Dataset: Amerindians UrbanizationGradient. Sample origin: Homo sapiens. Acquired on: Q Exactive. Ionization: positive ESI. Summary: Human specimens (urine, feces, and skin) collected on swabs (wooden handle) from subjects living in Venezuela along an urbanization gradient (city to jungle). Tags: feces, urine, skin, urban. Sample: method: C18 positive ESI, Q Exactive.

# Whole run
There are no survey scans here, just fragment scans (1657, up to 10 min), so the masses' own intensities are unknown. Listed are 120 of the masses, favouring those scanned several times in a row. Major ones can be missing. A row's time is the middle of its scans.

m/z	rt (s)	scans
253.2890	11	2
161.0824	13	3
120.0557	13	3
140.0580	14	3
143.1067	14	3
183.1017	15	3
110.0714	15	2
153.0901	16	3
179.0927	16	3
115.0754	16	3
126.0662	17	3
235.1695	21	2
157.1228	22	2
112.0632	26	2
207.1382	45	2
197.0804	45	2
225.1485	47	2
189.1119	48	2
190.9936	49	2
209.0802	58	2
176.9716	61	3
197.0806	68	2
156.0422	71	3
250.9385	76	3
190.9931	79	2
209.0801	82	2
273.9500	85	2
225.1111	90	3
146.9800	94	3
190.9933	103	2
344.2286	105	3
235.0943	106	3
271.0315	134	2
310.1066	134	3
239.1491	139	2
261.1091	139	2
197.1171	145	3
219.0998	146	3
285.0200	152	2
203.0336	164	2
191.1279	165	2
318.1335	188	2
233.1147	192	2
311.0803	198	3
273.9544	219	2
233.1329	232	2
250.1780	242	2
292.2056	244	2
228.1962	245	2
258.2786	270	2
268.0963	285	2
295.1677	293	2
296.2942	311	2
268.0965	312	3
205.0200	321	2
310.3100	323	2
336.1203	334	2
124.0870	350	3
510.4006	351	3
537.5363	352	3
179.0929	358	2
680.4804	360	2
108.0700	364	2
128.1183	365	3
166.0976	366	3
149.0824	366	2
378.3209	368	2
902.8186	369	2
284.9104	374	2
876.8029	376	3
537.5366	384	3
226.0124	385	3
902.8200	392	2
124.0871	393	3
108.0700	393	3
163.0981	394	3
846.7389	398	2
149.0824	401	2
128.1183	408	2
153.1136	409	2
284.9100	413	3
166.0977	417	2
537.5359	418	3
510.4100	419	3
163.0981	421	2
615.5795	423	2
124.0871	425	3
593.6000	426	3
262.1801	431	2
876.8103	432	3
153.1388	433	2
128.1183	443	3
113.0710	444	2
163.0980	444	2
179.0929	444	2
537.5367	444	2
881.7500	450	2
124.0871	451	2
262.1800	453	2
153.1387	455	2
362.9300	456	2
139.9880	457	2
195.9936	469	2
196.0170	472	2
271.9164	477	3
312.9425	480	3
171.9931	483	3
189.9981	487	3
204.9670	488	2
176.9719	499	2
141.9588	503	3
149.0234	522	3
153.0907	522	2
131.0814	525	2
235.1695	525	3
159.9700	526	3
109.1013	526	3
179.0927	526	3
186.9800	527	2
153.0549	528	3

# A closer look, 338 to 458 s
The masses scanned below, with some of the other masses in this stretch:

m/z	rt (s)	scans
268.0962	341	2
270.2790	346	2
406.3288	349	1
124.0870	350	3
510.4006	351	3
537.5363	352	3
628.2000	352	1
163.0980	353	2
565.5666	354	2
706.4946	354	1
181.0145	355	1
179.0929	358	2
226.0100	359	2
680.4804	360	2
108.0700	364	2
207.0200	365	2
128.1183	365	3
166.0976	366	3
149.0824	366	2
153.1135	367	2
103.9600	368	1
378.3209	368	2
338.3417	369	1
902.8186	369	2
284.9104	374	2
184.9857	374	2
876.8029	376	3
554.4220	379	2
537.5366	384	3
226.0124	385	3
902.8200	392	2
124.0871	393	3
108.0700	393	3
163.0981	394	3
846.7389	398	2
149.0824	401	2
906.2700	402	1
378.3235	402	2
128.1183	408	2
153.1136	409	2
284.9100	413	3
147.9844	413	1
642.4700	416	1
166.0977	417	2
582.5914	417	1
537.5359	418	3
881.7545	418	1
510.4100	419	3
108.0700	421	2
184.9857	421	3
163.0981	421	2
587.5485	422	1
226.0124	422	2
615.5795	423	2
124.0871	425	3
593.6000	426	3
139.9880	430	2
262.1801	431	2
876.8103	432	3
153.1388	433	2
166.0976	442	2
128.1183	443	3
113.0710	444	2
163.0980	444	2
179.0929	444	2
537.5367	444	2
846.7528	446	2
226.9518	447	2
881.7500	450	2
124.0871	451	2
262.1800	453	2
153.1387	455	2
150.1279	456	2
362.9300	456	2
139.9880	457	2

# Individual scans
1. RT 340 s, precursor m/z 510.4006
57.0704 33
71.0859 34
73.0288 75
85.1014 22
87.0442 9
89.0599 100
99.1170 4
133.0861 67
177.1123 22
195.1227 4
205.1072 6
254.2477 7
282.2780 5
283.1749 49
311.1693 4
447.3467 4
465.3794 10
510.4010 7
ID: C26H56NO8+; most likely C26H52O8 as [M+NH4]+. No structure assigned. Confidence 0.89.
Annotated peaks: 510.4010 = precursor; 465.3794 = C25H53O7+ loss of CH3NO; 311.1693 = C13H27O8+; 283.1749 = C12H27O7+; 254.2477 = C16H32NO+; 205.1072 = C9H17O5+; 195.1227 = C8H19O5+; 177.1123 = C8H17O4+; 133.0861 = C6H13O3+; 99.1170 = C7H15+; 89.0599 = C4H9O2+; 87.0442 = C4H7O2+; 85.1014 = C6H13+; 73.0288 = C3H5O2+; 71.0859 = C5H11+; 57.0704 = C4H9+

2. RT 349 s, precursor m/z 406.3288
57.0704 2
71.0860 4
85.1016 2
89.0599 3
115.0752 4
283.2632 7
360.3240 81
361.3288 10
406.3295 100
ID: Ion formula C23H45NNaO3+; adduct and structure open. This scan alone may not settle the call. Confidence 0.90.
Chance of each structure for C23H45NO3 [M+Na]+: Serinolamide A, CCCCCCCCCCCCCC=CCCC(=O)N(C)C(CO)COC: 23%; 11-(dodecanoylamino)undecanoic acid, CCCCCCCCCCCC(=O)NCCCCCCCCCCC(=O)O: 3%; something else: 74%
Annotated peaks: 406.3295 = precursor; 360.3240 = C22H43NNaO+ loss of CH2O2; 283.2632 = C18H35O2+; 115.0752 = C6H11O2+; 71.0860 = C5H11+

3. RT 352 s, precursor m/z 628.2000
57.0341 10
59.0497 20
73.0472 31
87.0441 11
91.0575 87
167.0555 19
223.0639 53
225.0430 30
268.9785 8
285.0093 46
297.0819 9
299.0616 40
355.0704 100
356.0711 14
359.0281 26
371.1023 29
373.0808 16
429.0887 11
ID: Likely siloxane background ion. Confidence 0.95.

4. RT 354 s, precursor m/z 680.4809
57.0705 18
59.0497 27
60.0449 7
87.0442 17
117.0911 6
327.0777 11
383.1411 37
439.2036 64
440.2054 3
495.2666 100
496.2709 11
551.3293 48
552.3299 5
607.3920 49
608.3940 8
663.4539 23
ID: [M+NH4]+ of C42H63O4P, probably Tris(2,4-di-tert-butylphenyl)phosphate, CC(C)(C)c1ccc(OP(=O)(Oc2ccc(C(C)(C)C)cc2C(C)(C)C)Oc2ccc(C(C)(C)C)cc2C(C)(C)C)c(C(C)(C)C)c1. Confidence 0.84. Likely class: Organic phosphoric acids and derivatives.
Chance of each structure for C42H63O4P [M+NH4]+: Tris(2,4-di-tert-butylphenyl)phosphate, CC(C)(C)c1ccc(OP(=O)(Oc2ccc(C(C)(C)C)cc2C(C)(C)C)Oc2ccc(C(C)(C)C)cc2C(C)(C)C)c(C(C)(C)C)c1: 84%; something else: 16%
Annotated peaks: 663.4539 = C42H64O4P+ loss of NH3; 607.3920 = C38H56O4P+ loss of C4H11N; 551.3293 = C34H48O4P+; 495.2666 = C30H40O4P+; 439.2036 = C26H32O4P+; 383.1411 = C22H24O4P+; 327.0777 = C18H16O4P+; 59.0497 = C3H7O+; 57.0705 = C4H9+ (*C(C)(C)C)

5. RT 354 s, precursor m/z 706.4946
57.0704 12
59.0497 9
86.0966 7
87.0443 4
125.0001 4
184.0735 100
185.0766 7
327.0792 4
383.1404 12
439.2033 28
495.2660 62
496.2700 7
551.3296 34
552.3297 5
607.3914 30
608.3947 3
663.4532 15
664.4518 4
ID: By mass alone: 86.0966 C5H12N+, 59.0497 C3H7O+, 57.0704 C4H9+.

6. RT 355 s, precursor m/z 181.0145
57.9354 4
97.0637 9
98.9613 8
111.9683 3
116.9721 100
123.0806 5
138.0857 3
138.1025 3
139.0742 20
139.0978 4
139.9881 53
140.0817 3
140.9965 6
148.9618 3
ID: Likely nickel adduct ion: NiC6H9N3+. Confidence 0.60.

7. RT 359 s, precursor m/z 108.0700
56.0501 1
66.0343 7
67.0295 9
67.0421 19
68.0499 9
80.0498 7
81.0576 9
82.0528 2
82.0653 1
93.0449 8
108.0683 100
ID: By mass alone: 93.0449 C5H5N2+, 80.0498 C5H6N+, 68.0499 C4H6N+, 67.0295 C3H3N2+, 66.0343 C4H4N+.

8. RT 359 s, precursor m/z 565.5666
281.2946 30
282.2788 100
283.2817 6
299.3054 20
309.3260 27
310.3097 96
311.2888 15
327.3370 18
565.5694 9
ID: Likely N-[2-(hexadecanoylamino)ethyl]octadecanamide, CCCCCCCCCCCCCCCCCC(=O)NCCNC(=O)CCCCCCCCCCCCCCC or a close isomer (C36H72N2O2, [M+H]+). Confidence 0.73. Likely class: Fatty Acyls.
Annotated peaks: 565.5694 = precursor; 327.3370 = C20H43N2O+; 310.3097 = C20H40NO+; 309.3260 = C20H41N2+; 299.3054 = C18H39N2O+; 282.2788 = C18H36NO+; 281.2946 = C18H37N2+

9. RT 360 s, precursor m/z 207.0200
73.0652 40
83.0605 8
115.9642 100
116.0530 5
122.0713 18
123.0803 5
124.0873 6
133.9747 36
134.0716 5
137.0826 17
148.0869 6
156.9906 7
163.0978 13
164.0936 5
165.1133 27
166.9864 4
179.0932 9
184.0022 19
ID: Unassigned.

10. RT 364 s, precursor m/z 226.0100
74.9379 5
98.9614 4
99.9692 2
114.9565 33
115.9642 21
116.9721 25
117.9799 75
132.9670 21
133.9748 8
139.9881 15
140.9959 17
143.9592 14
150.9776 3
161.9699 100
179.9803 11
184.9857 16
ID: Likely inorganic or metal-containing ion. Confidence 0.80.

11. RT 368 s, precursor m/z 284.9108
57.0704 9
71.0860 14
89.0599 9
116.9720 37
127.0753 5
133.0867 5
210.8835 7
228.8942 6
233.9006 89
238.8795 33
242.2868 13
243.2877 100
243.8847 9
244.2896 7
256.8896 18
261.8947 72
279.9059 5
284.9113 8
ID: By mass alone: 71.0860 C5H11+, 57.0704 C4H9+.

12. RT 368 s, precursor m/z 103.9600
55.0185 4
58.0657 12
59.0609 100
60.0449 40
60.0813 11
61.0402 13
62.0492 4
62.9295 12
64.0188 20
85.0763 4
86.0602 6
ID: No confident match or formula.

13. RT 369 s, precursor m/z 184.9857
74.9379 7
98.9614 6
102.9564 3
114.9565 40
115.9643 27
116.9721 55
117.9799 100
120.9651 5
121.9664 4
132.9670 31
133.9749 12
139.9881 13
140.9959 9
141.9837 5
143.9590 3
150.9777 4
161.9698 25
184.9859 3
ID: Likely inorganic or metal-containing ion. Confidence 0.80.

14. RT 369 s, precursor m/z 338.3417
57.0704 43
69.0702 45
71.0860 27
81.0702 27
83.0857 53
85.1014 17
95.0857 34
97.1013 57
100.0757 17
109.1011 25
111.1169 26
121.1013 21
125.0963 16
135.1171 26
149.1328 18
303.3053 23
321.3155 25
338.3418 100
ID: C22H44NO+; most likely C22H43NO as [M+H]+. No structure assigned. Confidence 0.94. Likely class: Fatty Acyls.
Annotated peaks: 338.3418 = precursor; 321.3155 = C22H41O+ loss of NH3; 303.3053 = C22H39+ loss of H2O + NH3; 149.1328 = C11H17+; 135.1171 = C10H15+; 125.0963 = C8H13O+; 121.1013 = C9H13+; 111.1169 = C8H15+; 109.1011 = C8H13+; 100.0757 = C5H10NO+; 97.1013 = C7H13+; 95.0857 = C7H11+; 85.1014 = C6H13+; 83.0857 = C6H11+; 81.0702 = C6H9+; 71.0860 = C5H11+; 69.0702 = C5H9+; 57.0704 = C4H9+

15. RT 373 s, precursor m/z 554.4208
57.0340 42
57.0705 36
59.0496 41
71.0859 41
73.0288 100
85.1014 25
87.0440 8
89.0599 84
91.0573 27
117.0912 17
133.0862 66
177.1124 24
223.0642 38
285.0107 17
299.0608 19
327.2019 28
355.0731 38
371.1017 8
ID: By mass alone: 89.0599 C4H9O2+, 87.0440 C4H7O2+, 85.1014 C6H13+, 73.0288 C3H5O2+, 71.0859 C5H11+, 59.0496 C3H7O+, 57.0705 C4H9+, 57.0340 C3H5O+.

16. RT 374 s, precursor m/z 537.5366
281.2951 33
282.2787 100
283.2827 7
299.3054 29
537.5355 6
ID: Tentatively N-[2-(hexadecanoylamino)ethyl]hexadecanamide, CCCCCCCCCCCCCCCC(=O)NCCNC(=O)CCCCCCCCCCCCCCC or a related isomer (C34H68N2O2, [M+H]+). Confidence 0.68. Likely class: Fatty Acyls.
Annotated peaks: 537.5355 = precursor; 299.3054 = C18H39N2O+; 282.2787 = C18H36NO+; 281.2951 = C18H37N2+

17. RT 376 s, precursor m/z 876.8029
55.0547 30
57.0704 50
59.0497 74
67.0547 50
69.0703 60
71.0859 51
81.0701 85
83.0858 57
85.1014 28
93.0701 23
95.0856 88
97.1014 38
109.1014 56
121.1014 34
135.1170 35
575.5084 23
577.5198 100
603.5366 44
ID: triacylglycerol; TG 52:2; C55H102O6; [M+NH4]+.
Annotated peaks: 603.5366 = C39H71O4+; 577.5198 = C37H69O4+; 135.1170 = C10H15+; 121.1014 = C9H13+; 109.1014 = C8H13+; 97.1014 = C7H13+; 95.0856 = C7H11+; 93.0701 = C7H9+; 85.1014 = C6H13+; 83.0858 = C6H11+; 81.0701 = C6H9+; 71.0859 = C5H11+; 69.0703 = C5H9+; 67.0547 = C5H7+; 59.0497 = C3H7O+; 57.0704 = C4H9+; 55.0547 = C4H7+

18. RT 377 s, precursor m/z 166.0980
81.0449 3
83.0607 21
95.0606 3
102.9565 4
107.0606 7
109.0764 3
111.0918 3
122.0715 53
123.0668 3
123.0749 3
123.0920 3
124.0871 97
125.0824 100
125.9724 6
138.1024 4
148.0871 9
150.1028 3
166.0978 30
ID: C8H12N3O+; most likely C8H11N3O as [M+H]+. No structure assigned. Confidence 0.87.
Chance of each structure for C8H11N3O [M+H]+: N-[(2-methylpyrimidin-4-yl)methyl]acetamide, CC(=O)NCc1ccnc(C)n1: 5%; CC(=O)Cc1cnc(C)nc1N (in silico): 5%; Cc1ncc(CCC=O)c(N)n1 (in silico): 3%; something else: 87%
Annotated peaks: 166.0978 = precursor; 148.0871 = C8H10N3+ loss of H2O; 138.1024 = C7H12N3+ loss of CO; 124.0871 = C6H10N3+ loss of C2H2O; 122.0715 = C6H8N3+ loss of C2H4O; 107.0606 = C6H7N2+ loss of C2H5NO; 83.0607 = C4H7N2+ loss of C4H5NO

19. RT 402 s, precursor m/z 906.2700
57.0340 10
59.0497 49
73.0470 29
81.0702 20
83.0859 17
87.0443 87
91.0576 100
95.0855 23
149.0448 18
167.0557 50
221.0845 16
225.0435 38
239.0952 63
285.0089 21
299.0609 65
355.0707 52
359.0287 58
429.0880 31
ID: Likely siloxane background ion. Confidence 0.95.

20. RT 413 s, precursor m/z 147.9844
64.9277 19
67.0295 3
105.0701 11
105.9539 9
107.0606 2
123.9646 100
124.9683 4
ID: Likely inorganic or metal-containing ion. Confidence 0.80.

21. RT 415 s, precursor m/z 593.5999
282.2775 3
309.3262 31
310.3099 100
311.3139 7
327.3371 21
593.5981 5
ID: Likely CCCCCCCCCCCCCCCCCC(=O)NCCNC(=O)CCCCCCCCCCCCCCCCC or a close isomer (C38H76N2O2, [M+H]+). Confidence 0.75. Likely class: Fatty Acyls.
Annotated peaks: 593.5981 = precursor; 327.3371 = C20H43N2O+; 310.3099 = C20H40NO+; 309.3262 = C20H41N2+

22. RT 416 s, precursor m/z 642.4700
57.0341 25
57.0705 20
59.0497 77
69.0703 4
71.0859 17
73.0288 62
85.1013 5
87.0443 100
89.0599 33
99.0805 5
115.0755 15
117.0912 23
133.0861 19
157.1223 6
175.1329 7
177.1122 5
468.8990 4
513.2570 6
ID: By mass alone: 89.0599 C4H9O2+, 87.0443 C4H7O2+, 85.1013 C6H13+, 73.0288 C3H5O2+, 71.0859 C5H11+, 59.0497 C3H7O+, 57.0705 C4H9+, 57.0341 C3H5O+.

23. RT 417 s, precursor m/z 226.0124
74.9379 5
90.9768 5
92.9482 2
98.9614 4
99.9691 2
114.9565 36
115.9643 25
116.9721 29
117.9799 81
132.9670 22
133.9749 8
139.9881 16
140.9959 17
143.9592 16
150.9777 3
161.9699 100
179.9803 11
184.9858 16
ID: Likely inorganic or metal-containing ion. Confidence 0.80.

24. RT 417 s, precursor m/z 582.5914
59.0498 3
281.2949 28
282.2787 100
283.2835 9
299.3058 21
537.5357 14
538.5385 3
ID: Best ion formula, uncertain: C36H76N3O2+. Confidence 0.58.
Chance of each structure for C36H72N2O2 [M+NH4]+: N-[2-(hexadecanoylamino)ethyl]octadecanamide, CCCCCCCCCCCCCCCCCC(=O)NCCNC(=O)CCCCCCCCCCCCCCC: 16%; something else: 84%
Annotated peaks: 537.5357 = C34H69N2O2+ loss of C2H7N; 299.3058 = C18H39N2O+; 282.2787 = C18H36NO+; 281.2949 = C18H37N2+

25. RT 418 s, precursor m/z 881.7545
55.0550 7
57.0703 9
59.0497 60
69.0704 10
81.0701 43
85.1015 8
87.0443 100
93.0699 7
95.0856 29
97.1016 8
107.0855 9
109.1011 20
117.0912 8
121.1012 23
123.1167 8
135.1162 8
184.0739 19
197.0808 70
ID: C55H102NaO6+; most likely C55H102O6 as [M+Na]+. No structure assigned. Confidence 0.81. Likely class: Glycerolipids. This scan alone may not settle the call.
Annotated peaks: 197.0808 = C10H13O4+; 135.1162 = C10H15+; 123.1167 = C9H15+; 121.1012 = C9H13+; 117.0912 = C6H13O2+; 109.1011 = C8H13+; 107.0855 = C8H11+; 97.1016 = C7H13+; 95.0856 = C7H11+; 93.0699 = C7H9+; 87.0443 = C4H7O2+; 85.1015 = C6H13+; 81.0701 = C6H9+; 69.0704 = C5H9+; 59.0497 = C3H7O+; 57.0703 = C4H9+; 55.0550 = C4H7+

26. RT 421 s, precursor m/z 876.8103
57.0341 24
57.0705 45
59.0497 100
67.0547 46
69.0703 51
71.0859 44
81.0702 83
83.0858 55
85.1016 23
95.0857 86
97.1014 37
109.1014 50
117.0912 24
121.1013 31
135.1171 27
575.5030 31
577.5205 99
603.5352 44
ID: By mass alone: 135.1171 C10H15+, 121.1013 C9H13+, 109.1014 C8H13+, 97.1014 C7H13+, 95.0857 C7H11+, 85.1016 C6H13+, 83.0858 C6H11+, 81.0702 C6H9+, 71.0859 C5H11+, 69.0703 C5H9+, 67.0547 C5H7+, 59.0497 C3H7O+, 57.0705 C4H9+, 57.0341 C3H5O+.

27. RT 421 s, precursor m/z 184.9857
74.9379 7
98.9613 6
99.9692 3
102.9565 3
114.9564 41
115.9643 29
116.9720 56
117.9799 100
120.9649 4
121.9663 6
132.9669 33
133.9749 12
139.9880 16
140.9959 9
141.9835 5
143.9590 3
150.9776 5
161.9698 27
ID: Likely inorganic or metal-containing ion. Confidence 0.80.

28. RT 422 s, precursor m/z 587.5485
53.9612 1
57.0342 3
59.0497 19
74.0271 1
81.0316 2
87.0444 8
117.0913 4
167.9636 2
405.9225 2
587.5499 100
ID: Tentatively N-[2-(hexadecanoylamino)ethyl]octadecanamide, CCCCCCCCCCCCCCCCCC(=O)NCCNC(=O)CCCCCCCCCCCCCCC or a related isomer (C36H72N2O2, [M+Na]+). This ion alone may not settle the call. Confidence 0.67.
Annotated peaks: 587.5499 = precursor; 117.0913 = C6H13O2+; 87.0444 = C4H7O2+; 81.0316 = C3H6NaO+; 59.0497 = C3H7O+; 57.0342 = C3H5O+

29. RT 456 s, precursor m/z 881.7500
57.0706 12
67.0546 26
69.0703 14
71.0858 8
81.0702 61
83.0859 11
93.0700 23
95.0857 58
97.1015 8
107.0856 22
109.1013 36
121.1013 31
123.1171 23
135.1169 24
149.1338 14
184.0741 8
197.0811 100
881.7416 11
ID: Best ion formula, uncertain: C55H100NaO6+. What was isolated is the M+2 isotope of that ion. Confidence 0.51.

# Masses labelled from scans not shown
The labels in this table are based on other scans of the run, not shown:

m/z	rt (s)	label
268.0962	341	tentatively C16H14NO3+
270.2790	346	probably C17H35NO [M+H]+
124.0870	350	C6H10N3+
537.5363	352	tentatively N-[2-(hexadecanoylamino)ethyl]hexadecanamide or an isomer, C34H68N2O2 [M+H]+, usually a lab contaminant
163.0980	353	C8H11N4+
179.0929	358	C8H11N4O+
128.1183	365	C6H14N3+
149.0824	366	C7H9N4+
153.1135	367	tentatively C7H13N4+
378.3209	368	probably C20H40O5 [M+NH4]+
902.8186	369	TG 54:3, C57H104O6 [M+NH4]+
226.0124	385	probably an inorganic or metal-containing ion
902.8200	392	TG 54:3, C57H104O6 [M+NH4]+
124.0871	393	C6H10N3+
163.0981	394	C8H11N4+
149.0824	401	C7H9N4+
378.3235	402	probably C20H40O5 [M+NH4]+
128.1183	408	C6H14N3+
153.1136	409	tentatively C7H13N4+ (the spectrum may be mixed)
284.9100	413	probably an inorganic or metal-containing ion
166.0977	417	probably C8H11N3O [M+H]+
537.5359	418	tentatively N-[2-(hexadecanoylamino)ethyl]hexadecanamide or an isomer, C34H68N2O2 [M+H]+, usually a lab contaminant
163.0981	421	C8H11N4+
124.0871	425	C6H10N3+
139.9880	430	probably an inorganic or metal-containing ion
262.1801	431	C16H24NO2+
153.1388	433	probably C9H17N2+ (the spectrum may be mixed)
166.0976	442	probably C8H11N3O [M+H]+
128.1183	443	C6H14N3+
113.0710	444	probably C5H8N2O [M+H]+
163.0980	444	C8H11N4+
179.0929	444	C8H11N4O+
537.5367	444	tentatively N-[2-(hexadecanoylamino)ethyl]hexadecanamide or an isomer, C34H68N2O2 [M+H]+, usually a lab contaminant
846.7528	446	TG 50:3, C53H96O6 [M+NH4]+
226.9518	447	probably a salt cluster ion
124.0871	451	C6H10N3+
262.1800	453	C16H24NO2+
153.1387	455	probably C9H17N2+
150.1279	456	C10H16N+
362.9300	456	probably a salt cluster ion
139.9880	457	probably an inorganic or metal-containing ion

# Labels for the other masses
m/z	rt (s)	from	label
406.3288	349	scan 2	probably C23H45NNaO3+
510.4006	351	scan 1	probably C26H52O8 [M+NH4]+
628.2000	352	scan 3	probably a siloxane background ion
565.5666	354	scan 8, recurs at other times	likely N-[2-(hexadecanoylamino)ethyl]octadecanamide or an isomer, C36H72N2O2 [M+H]+, usually a lab contaminant (perhaps background, or a peak's tail)
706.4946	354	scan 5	no label
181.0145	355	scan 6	probably a nickel adduct ion
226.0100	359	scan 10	probably an inorganic or metal-containing ion
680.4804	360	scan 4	likely Tris(2,4-di-tert-butylphenyl)phosphate, C42H63O4P [M+NH4]+, usually a lab contaminant
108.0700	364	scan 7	no label
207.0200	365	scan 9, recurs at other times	no label (perhaps background, or a peak's tail)
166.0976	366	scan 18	probably C8H11N3O [M+H]+
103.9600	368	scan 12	no label
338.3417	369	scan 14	probably C22H43NO [M+H]+
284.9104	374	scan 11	no label
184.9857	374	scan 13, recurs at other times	probably an inorganic or metal-containing ion (perhaps background, or a peak's tail)
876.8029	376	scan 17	TG 52:2, C55H102O6 [M+NH4]+
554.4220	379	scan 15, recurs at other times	no label (perhaps background, or a peak's tail)
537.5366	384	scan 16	tentatively N-[2-(hexadecanoylamino)ethyl]hexadecanamide or an isomer, C34H68N2O2 [M+H]+, usually a lab contaminant
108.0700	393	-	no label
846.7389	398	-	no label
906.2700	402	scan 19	probably a siloxane background ion
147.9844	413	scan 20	probably an inorganic or metal-containing ion
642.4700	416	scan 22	no label
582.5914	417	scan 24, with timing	probably [M+NH4]+ of the molecule that gives 587.5485 (tentatively N-[2-(hexadecanoylamino)ethyl]octadecanamide or an isomer), usually a lab contaminant
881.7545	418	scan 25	probably C55H102O6 [M+Na]+
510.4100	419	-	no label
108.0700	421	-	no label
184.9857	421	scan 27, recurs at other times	probably an inorganic or metal-containing ion (perhaps background, or a peak's tail)
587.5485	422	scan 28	tentatively N-[2-(hexadecanoylamino)ethyl]octadecanamide or an isomer, C36H72N2O2 [M+Na]+, usually a lab contaminant
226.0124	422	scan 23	probably an inorganic or metal-containing ion
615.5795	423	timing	probably [M+Na]+ of the molecule that gives 593.6000 (C38H76N2O2), usually a lab contaminant
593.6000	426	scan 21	likely CCCCCCCCCCCCCCCCCC(=O)NCCNC(=O)CCCCCCCCCCCCCCCCC or an isomer, C38H76N2O2 [M+H]+, usually a lab contaminant
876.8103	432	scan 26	no label
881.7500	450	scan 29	perhaps an isotope peak of C55H100NaO6+

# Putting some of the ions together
- At 422 s, 2 masses probably come from one molecule, tentatively N-[2-(hexadecanoylamino)ethyl]octadecanamide or an isomer (C36H72N2O2), usually a lab contaminant: 587.5485 [M+Na]+ and 582.5914 [M+NH4]+.
- At 426 s, 2 masses probably come from one molecule, likely CCCCCCCCCCCCCCCCCC(=O)NCCNC(=O)CCCCCCCCCCCCCCCCC or an isomer (C38H76N2O2), usually a lab contaminant: 593.6000 [M+H]+ and 615.5795 [M+Na]+.